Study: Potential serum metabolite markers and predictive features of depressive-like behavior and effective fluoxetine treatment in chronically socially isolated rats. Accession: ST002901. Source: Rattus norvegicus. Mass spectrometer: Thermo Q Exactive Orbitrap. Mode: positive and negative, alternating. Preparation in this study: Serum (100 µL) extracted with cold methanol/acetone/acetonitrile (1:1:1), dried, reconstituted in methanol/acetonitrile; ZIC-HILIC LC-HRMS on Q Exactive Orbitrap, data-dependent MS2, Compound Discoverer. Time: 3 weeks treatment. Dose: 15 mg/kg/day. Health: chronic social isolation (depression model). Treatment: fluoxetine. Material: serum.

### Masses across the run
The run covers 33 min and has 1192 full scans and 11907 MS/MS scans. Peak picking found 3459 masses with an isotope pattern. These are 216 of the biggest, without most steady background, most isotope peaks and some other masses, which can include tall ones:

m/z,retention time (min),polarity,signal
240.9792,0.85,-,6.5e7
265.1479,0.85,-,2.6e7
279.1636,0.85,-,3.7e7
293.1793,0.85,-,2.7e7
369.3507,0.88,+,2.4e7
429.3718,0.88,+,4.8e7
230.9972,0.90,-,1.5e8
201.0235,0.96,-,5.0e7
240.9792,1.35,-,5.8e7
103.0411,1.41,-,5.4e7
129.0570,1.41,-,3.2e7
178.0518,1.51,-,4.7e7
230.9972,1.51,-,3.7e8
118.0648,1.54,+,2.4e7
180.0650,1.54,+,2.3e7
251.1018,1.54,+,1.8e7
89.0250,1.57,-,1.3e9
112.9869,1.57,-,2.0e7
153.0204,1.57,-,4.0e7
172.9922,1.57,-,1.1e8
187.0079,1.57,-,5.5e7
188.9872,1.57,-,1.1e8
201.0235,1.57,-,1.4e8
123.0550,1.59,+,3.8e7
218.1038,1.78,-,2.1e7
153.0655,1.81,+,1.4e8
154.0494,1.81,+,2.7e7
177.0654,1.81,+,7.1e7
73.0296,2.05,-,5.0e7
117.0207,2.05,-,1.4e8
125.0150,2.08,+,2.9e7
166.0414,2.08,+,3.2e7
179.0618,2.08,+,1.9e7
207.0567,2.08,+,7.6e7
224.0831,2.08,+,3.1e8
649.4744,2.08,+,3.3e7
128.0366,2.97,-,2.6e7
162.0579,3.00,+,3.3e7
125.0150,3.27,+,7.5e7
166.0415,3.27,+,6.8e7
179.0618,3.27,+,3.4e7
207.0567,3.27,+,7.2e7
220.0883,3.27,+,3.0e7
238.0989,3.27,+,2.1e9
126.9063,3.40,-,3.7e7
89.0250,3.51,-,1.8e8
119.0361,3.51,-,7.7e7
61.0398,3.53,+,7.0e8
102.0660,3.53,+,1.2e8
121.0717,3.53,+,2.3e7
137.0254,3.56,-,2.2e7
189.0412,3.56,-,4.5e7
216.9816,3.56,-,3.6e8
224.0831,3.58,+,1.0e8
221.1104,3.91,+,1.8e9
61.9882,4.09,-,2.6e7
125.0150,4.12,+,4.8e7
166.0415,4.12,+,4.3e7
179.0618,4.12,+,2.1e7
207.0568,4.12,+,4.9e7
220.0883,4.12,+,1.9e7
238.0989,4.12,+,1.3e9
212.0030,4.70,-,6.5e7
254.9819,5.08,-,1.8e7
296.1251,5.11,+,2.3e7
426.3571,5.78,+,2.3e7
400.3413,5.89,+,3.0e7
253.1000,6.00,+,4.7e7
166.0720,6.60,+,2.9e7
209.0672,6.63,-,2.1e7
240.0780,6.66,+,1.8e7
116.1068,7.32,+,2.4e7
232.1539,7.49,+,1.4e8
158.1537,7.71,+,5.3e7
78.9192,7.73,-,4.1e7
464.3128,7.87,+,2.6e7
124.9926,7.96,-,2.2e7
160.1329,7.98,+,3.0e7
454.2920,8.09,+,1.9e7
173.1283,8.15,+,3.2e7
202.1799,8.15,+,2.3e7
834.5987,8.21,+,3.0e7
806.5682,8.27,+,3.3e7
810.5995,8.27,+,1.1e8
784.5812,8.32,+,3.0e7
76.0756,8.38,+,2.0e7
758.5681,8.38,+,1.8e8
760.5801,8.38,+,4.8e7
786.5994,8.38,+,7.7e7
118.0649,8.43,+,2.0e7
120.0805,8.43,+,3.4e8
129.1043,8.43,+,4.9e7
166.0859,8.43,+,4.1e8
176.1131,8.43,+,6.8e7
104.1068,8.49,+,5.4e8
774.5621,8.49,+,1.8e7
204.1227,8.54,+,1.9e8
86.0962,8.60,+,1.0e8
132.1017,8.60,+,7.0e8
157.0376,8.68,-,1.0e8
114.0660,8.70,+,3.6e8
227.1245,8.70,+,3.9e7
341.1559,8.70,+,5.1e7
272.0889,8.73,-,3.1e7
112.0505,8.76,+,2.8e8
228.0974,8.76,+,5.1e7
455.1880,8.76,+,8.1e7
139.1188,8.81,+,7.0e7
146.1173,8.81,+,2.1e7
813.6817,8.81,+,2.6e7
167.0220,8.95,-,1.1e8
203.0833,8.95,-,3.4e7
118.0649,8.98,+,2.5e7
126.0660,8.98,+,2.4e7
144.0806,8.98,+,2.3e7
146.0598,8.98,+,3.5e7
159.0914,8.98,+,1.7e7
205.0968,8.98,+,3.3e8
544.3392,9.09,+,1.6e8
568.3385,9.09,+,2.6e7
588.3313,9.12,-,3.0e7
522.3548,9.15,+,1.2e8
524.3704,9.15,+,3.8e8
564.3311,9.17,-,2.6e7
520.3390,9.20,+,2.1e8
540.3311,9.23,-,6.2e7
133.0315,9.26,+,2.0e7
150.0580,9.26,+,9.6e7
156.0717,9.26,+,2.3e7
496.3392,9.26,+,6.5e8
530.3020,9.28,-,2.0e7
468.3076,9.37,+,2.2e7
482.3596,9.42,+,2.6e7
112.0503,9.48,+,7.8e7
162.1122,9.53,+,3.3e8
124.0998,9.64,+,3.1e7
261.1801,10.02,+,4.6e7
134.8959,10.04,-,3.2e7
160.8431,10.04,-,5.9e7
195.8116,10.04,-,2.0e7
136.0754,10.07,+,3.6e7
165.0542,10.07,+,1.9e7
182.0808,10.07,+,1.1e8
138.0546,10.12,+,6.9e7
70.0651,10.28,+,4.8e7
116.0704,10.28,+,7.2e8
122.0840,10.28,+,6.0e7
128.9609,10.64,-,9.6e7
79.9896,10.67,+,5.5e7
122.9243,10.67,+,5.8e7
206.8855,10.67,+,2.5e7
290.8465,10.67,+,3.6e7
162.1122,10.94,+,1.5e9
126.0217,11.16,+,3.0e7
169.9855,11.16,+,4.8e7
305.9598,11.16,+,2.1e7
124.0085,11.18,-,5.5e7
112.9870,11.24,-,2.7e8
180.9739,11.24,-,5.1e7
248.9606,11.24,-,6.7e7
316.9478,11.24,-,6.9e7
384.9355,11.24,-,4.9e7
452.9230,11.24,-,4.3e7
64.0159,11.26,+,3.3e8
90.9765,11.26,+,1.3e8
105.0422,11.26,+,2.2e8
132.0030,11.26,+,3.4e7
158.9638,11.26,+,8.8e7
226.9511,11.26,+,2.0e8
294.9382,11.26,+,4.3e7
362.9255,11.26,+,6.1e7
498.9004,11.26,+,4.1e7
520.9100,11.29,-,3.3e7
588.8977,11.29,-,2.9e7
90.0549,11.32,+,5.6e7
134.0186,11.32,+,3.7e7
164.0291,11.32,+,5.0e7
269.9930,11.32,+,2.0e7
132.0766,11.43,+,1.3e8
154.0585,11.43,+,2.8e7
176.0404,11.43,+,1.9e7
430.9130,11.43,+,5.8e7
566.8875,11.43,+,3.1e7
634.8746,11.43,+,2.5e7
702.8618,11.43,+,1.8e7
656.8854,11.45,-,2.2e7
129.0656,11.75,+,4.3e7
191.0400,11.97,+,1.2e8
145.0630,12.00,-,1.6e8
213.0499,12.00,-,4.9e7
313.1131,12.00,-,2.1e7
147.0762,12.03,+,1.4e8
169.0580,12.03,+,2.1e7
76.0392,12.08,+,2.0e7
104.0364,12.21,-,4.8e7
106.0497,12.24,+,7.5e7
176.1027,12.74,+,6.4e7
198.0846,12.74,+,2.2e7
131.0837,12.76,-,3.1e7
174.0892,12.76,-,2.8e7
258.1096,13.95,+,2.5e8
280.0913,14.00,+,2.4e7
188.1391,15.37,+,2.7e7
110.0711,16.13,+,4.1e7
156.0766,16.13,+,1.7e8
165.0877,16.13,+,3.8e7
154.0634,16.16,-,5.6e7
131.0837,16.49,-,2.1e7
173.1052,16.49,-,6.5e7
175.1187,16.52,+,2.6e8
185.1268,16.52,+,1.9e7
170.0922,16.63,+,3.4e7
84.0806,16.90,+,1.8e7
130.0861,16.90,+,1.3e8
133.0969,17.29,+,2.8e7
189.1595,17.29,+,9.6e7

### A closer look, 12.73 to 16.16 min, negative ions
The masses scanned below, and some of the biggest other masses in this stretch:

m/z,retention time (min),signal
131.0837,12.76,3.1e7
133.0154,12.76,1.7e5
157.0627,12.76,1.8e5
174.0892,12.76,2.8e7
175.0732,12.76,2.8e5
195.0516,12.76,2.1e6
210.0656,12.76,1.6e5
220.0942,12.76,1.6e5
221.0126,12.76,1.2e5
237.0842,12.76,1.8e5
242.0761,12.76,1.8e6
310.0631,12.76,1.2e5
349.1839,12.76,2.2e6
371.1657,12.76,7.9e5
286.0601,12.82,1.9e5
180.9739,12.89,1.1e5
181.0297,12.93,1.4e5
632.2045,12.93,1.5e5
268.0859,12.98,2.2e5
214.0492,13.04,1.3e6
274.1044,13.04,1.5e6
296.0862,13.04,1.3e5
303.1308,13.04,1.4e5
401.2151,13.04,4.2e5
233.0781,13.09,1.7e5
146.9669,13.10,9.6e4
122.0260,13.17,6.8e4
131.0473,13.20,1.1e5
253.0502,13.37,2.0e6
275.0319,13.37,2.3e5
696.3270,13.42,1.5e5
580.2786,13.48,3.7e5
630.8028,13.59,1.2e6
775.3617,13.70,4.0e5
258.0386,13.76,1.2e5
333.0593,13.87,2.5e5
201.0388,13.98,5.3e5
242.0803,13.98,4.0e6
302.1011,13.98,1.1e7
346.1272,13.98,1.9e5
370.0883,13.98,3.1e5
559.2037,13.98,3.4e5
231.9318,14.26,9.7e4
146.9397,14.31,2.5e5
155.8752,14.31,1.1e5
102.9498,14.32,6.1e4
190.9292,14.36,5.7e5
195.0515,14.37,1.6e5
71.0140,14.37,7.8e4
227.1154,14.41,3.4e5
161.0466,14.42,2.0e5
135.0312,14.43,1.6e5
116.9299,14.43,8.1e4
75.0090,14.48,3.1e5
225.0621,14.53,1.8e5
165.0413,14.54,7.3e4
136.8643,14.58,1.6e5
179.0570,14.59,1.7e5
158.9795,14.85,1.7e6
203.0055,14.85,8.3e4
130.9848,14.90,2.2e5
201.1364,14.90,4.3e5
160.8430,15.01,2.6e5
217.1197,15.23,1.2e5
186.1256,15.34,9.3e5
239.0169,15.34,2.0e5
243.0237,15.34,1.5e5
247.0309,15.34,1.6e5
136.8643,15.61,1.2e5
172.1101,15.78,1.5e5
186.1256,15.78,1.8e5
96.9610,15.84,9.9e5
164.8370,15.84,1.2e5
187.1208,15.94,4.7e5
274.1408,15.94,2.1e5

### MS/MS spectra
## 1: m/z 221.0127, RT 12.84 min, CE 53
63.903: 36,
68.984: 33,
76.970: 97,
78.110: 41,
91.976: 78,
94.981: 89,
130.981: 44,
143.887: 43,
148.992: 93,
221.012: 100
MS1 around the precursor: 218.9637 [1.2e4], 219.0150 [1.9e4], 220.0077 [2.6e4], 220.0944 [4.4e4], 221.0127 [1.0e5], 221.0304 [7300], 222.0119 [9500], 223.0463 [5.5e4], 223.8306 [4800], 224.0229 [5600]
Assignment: Likely inorganic or metal-containing ion.

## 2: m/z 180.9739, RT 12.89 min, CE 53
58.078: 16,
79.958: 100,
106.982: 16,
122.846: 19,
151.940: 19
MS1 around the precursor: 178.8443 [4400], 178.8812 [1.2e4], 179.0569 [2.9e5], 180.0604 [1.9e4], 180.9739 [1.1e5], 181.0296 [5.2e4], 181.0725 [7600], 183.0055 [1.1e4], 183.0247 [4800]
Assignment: Likely inorganic or metal-containing ion.

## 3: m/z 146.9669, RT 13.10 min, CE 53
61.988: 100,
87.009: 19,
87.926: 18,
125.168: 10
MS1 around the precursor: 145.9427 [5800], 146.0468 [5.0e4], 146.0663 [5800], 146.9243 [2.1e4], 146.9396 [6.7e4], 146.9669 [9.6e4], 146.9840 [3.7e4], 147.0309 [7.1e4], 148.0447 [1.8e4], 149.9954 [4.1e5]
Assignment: Likely inorganic or metal-containing ion. The spectrum may be mixed.

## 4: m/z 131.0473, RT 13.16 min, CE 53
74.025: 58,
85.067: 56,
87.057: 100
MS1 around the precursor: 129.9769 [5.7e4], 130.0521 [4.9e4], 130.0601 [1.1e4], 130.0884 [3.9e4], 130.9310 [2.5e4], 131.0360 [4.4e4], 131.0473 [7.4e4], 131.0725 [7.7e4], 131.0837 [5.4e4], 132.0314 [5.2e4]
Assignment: Mass differences fit CO2 to 87.057. Assigned product ions: 87.057 C3H7N2O-, 74.025 C2H4NO2-. Likely formula C4H8N2O3 ([M-H]-, ion C4H7N2O3-). The spectrum may be mixed.
Candidates for C4H8N2O3 [M-H]-, with the chance of each:
Glycyl-glycine, NCC(=O)NCC(=O)O 10%
none of these 90%

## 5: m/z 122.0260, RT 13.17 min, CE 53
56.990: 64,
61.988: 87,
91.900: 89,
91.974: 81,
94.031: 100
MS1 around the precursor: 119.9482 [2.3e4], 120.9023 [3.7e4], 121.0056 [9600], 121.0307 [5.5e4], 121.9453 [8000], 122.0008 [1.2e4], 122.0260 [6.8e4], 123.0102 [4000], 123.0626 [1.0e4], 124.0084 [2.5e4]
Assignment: Likely inorganic or metal-containing ion.

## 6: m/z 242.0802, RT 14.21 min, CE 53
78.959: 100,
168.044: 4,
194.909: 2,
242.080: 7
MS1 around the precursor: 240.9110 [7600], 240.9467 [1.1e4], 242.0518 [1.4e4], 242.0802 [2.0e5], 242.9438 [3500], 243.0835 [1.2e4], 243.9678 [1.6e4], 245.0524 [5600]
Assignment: Likely formula C7H18NO6P ([M-H]-, ion C7H17NO6P-). Likely class: Organic phosphoric acids and derivatives. A better scan would help confirm this.

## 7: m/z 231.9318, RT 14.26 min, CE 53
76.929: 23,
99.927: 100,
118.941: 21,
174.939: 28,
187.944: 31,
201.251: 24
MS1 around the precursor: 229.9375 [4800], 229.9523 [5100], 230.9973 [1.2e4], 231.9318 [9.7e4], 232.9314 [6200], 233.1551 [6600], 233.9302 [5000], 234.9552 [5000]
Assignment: Likely inorganic or metal-containing ion.

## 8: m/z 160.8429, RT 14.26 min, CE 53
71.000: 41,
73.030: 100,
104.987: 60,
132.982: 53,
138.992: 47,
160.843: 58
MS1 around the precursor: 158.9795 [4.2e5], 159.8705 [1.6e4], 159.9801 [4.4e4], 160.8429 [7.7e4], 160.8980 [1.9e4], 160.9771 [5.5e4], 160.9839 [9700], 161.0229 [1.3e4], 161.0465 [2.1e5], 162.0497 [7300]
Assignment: Likely inorganic or metal-containing ion. A better scan would help confirm this. The spectrum may be mixed.

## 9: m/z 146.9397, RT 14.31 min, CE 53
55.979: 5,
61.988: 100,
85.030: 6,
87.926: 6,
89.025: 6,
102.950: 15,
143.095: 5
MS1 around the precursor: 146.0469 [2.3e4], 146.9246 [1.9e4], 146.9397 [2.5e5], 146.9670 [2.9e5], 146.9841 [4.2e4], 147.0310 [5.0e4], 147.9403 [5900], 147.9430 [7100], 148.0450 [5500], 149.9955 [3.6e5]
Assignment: Likely inorganic or metal-containing ion. A better scan would help confirm this. The spectrum may be mixed.

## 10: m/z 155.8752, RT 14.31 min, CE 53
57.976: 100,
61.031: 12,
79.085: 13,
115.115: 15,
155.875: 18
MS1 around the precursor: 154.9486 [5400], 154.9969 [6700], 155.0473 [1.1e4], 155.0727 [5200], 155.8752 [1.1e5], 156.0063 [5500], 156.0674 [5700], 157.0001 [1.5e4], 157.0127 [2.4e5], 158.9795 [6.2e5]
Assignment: Likely inorganic or metal-containing ion. A better scan would help confirm this.

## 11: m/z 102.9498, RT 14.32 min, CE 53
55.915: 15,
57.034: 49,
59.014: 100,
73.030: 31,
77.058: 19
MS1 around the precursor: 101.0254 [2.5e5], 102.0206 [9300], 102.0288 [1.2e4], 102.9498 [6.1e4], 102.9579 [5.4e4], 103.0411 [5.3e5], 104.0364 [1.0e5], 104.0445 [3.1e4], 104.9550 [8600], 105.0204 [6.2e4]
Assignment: No annotation. The spectrum may be mixed.

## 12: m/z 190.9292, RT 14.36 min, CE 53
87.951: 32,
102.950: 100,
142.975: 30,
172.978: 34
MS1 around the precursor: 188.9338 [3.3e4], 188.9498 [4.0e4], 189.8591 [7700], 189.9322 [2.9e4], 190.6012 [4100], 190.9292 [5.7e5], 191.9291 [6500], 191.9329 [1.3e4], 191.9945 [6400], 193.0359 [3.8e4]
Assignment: Likely inorganic or metal-containing ion.

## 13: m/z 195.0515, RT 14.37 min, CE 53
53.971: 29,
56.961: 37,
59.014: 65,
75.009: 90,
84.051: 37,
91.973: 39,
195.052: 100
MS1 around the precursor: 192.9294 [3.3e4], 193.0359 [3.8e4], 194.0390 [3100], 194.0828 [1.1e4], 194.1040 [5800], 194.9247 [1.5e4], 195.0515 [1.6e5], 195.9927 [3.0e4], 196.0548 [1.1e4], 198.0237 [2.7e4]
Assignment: Composition C6H11O7-; not identified further. A better scan would help confirm this.

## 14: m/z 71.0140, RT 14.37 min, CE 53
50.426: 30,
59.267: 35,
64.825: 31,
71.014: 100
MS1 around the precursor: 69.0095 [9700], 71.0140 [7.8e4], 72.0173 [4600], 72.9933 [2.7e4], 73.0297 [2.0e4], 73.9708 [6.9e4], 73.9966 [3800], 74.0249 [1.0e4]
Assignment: Best ion formula, uncertain: C3H3O2-. Possibly formed in the source.

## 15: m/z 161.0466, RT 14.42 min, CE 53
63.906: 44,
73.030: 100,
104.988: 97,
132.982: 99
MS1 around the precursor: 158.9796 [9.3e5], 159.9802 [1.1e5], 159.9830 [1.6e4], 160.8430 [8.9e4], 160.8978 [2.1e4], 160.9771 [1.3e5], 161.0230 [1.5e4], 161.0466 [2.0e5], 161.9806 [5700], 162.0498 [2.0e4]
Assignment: Best ion formula, uncertain: C7H5N4O-. This ion alone may not settle the call. Some main peaks are unassigned, so the spectrum may be mixed. The spectrum may be mixed.

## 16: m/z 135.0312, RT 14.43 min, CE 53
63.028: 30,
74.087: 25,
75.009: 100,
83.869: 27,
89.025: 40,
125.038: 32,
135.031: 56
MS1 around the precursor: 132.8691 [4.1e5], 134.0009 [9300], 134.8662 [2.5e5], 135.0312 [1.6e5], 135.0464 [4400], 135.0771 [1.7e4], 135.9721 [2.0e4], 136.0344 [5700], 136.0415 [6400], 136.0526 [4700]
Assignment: Mass differences fit CH2O2 to 89.025. The spectrum may be mixed.

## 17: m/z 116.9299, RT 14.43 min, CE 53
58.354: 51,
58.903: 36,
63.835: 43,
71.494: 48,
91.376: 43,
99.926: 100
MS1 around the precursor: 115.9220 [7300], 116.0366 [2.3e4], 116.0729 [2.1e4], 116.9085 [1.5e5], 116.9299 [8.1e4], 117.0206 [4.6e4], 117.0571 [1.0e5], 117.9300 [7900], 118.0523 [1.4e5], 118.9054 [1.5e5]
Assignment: Likely inorganic or metal-containing ion. A better scan would help confirm this. The spectrum may be mixed.

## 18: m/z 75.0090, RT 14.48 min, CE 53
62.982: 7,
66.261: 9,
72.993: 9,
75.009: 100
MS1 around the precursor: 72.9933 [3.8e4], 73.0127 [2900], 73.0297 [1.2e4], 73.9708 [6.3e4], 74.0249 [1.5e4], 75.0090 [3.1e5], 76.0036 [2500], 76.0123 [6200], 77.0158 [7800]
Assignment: Likely formula C2H4O3 ([M-H]-, ion C2H3O3-).

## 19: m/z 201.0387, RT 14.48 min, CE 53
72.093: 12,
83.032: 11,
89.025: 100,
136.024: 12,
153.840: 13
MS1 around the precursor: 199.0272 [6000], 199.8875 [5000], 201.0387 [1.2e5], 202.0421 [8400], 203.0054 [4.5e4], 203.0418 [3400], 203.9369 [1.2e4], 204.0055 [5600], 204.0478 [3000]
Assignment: Best ion formula, uncertain: C7H6N4NaO2-. This ion alone may not settle the call.

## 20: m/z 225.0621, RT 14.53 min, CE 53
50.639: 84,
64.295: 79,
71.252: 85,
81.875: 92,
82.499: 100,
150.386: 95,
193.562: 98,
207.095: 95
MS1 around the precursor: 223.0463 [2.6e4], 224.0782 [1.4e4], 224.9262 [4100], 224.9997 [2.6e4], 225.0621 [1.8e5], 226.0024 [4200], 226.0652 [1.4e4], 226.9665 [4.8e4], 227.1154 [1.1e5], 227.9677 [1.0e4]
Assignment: Best ion formula, uncertain: C8H9N4O4-. This ion alone may not settle the call. Some main peaks are unassigned, so the spectrum may be mixed.

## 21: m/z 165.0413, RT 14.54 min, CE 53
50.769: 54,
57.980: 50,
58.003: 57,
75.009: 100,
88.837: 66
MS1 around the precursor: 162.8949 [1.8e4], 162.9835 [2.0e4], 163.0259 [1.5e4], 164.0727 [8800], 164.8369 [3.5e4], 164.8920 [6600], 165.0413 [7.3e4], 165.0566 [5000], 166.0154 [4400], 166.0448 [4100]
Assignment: Best ion formula, uncertain: C6H5N4O2-. Some main peaks are unassigned, so the spectrum may be mixed.

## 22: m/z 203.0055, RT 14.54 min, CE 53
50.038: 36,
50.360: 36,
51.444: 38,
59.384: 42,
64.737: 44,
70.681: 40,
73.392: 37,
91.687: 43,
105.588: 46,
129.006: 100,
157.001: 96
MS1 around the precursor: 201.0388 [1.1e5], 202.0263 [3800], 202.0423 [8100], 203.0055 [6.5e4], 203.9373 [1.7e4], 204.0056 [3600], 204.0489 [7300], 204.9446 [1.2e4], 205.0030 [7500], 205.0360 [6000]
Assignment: Mass differences fit CH2O2 to 157.001, C2H2O3 to 129.006. Best ion formula, uncertain: C4H3N4O6-. Some main peaks are unassigned, so the spectrum may be mixed.

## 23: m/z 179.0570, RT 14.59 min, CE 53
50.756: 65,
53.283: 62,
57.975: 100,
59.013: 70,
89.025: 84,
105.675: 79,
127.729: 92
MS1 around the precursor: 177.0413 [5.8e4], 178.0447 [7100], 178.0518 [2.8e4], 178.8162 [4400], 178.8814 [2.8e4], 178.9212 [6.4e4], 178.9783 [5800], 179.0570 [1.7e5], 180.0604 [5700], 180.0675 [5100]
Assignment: Best ion formula, uncertain: C7H7N4O2-. A better scan would help confirm this. Some main peaks are unassigned, so the spectrum may be mixed.

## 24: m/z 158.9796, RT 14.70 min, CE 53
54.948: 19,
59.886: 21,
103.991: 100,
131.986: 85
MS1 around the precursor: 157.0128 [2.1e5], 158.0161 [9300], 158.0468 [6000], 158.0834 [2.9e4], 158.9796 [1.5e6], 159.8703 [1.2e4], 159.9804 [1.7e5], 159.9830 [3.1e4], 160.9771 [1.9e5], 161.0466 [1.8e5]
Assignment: Likely inorganic or metal-containing ion.

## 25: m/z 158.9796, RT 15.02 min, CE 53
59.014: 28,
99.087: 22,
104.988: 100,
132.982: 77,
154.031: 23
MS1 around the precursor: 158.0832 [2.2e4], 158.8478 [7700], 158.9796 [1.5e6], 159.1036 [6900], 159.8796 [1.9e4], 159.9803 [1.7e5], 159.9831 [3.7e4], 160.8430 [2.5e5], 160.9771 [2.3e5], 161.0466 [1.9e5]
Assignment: Likely inorganic or metal-containing ion. A better scan would help confirm this.

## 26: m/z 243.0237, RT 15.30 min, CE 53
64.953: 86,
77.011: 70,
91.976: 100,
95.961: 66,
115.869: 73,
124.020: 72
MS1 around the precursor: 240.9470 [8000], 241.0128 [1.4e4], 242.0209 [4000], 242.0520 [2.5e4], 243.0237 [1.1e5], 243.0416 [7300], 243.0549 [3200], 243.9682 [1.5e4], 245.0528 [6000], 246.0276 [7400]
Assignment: Likely inorganic or metal-containing ion.

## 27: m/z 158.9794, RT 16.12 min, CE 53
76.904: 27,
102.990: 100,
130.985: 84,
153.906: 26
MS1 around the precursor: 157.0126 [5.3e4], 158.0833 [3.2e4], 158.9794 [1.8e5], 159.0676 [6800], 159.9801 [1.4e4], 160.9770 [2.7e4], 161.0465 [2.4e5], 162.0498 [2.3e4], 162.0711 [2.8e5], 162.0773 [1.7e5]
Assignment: Likely inorganic or metal-containing ion.

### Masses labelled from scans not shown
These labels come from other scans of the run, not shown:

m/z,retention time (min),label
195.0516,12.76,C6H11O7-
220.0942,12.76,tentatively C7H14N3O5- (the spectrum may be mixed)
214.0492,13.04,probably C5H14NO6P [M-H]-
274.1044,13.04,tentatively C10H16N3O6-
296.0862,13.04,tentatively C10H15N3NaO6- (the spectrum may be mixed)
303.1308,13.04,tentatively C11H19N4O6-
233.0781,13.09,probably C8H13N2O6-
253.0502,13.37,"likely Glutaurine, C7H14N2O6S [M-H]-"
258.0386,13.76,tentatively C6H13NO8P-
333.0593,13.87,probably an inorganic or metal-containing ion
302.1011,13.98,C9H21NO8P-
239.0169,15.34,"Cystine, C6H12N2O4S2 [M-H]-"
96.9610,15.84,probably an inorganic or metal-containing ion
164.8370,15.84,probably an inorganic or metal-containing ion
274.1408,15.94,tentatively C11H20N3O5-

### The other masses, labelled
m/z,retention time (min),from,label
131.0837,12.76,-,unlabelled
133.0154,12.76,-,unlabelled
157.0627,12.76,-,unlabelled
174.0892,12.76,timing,probably [M-H]- of the molecule that gives 220.0942 (tentatively C6H13N3O3)
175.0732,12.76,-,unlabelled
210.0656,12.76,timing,probably [M+Cl]- of the molecule that gives 220.0942 (tentatively C6H13N3O3)
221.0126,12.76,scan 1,probably an inorganic or metal-containing ion
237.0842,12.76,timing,probably [M+NO3]- of the molecule that gives 220.0942 (tentatively C6H13N3O3)
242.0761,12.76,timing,probably [M-H+HCOONa]- of the molecule that gives 220.0942 (tentatively C6H13N3O3)
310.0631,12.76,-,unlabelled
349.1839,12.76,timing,probably [2M-H]- of the molecule that gives 220.0942 (tentatively C6H13N3O3)
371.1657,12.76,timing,probably [2M+Na-2H]- of the molecule that gives 220.0942 (tentatively C6H13N3O3)
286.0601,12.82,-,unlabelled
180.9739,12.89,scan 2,probably an inorganic or metal-containing ion
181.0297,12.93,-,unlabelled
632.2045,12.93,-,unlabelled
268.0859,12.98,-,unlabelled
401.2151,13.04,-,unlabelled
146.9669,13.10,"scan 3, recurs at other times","probably an inorganic or metal-containing ion (perhaps background, or a peak's tail)"
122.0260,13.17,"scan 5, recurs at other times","probably an inorganic or metal-containing ion (perhaps background, or a peak's tail)"
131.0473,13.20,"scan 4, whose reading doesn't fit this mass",unlabelled
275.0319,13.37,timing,probably [M+Na-2H]- of the molecule that gives 253.0502 (likely Glutaurine)
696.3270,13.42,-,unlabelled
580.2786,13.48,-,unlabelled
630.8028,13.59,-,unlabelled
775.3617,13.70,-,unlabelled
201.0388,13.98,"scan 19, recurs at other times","tentatively C7H6N4NaO2- (perhaps background, or a peak's tail)"
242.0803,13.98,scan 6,probably C7H18NO6P [M-H]-
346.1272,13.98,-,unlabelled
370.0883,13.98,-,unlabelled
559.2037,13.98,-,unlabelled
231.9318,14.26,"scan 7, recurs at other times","probably an inorganic or metal-containing ion (perhaps background, or a peak's tail)"
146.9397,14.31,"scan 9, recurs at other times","probably an inorganic or metal-containing ion (perhaps background, or a peak's tail)"
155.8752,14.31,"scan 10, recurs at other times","probably an inorganic or metal-containing ion (perhaps background, or a peak's tail)"
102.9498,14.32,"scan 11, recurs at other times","unlabelled (perhaps background, or a peak's tail)"
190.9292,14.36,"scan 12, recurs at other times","probably an inorganic or metal-containing ion (perhaps background, or a peak's tail)"
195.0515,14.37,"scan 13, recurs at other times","probably C6H11O7- (perhaps background, or a peak's tail)"
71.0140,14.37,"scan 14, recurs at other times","tentatively C3H3O2- (perhaps background, or a peak's tail)"
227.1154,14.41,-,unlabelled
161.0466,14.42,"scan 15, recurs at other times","tentatively C7H5N4O- (the spectrum may be mixed) (perhaps background, or a peak's tail)"
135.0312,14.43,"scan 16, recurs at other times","unlabelled (perhaps background, or a peak's tail)"
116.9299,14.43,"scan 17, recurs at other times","probably an inorganic or metal-containing ion (perhaps background, or a peak's tail)"
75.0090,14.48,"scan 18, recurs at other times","probably C2H4O3 [M-H]- (perhaps background, or a peak's tail)"
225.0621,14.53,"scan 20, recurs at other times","tentatively C8H9N4O4- (the spectrum may be mixed) (perhaps background, or a peak's tail)"
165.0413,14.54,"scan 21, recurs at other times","tentatively C6H5N4O2- (the spectrum may be mixed) (perhaps background, or a peak's tail)"
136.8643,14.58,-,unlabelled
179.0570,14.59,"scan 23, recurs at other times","tentatively C7H7N4O2- (the spectrum may be mixed) (perhaps background, or a peak's tail)"
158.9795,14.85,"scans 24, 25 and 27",probably an inorganic or metal-containing ion
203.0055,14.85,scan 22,tentatively C4H3N4O6- (the spectrum may be mixed)
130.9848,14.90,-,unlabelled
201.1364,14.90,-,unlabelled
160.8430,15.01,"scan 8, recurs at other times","probably an inorganic or metal-containing ion (perhaps background, or a peak's tail)"
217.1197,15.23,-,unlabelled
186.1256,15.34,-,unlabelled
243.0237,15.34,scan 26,probably an inorganic or metal-containing ion
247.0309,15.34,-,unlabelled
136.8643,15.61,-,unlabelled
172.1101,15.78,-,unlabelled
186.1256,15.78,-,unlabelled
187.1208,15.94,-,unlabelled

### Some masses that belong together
- At 12.76 min, 7 masses probably come from one molecule, C6H13N3O3: 220.0942 [M+HCOO]-, 174.0892 [M-H]-, 210.0656 [M+Cl]-, 237.0842 [M+NO3]-, 242.0761 [M-H+HCOONa]-, 349.1839 [2M-H]- and 371.1657 [2M+Na-2H]-.
- At 13.37 min, 2 masses probably come from one molecule, likely Glutaurine (C7H14N2O6S): 253.0502 [M-H]- and 275.0319 [M+Na-2H]-.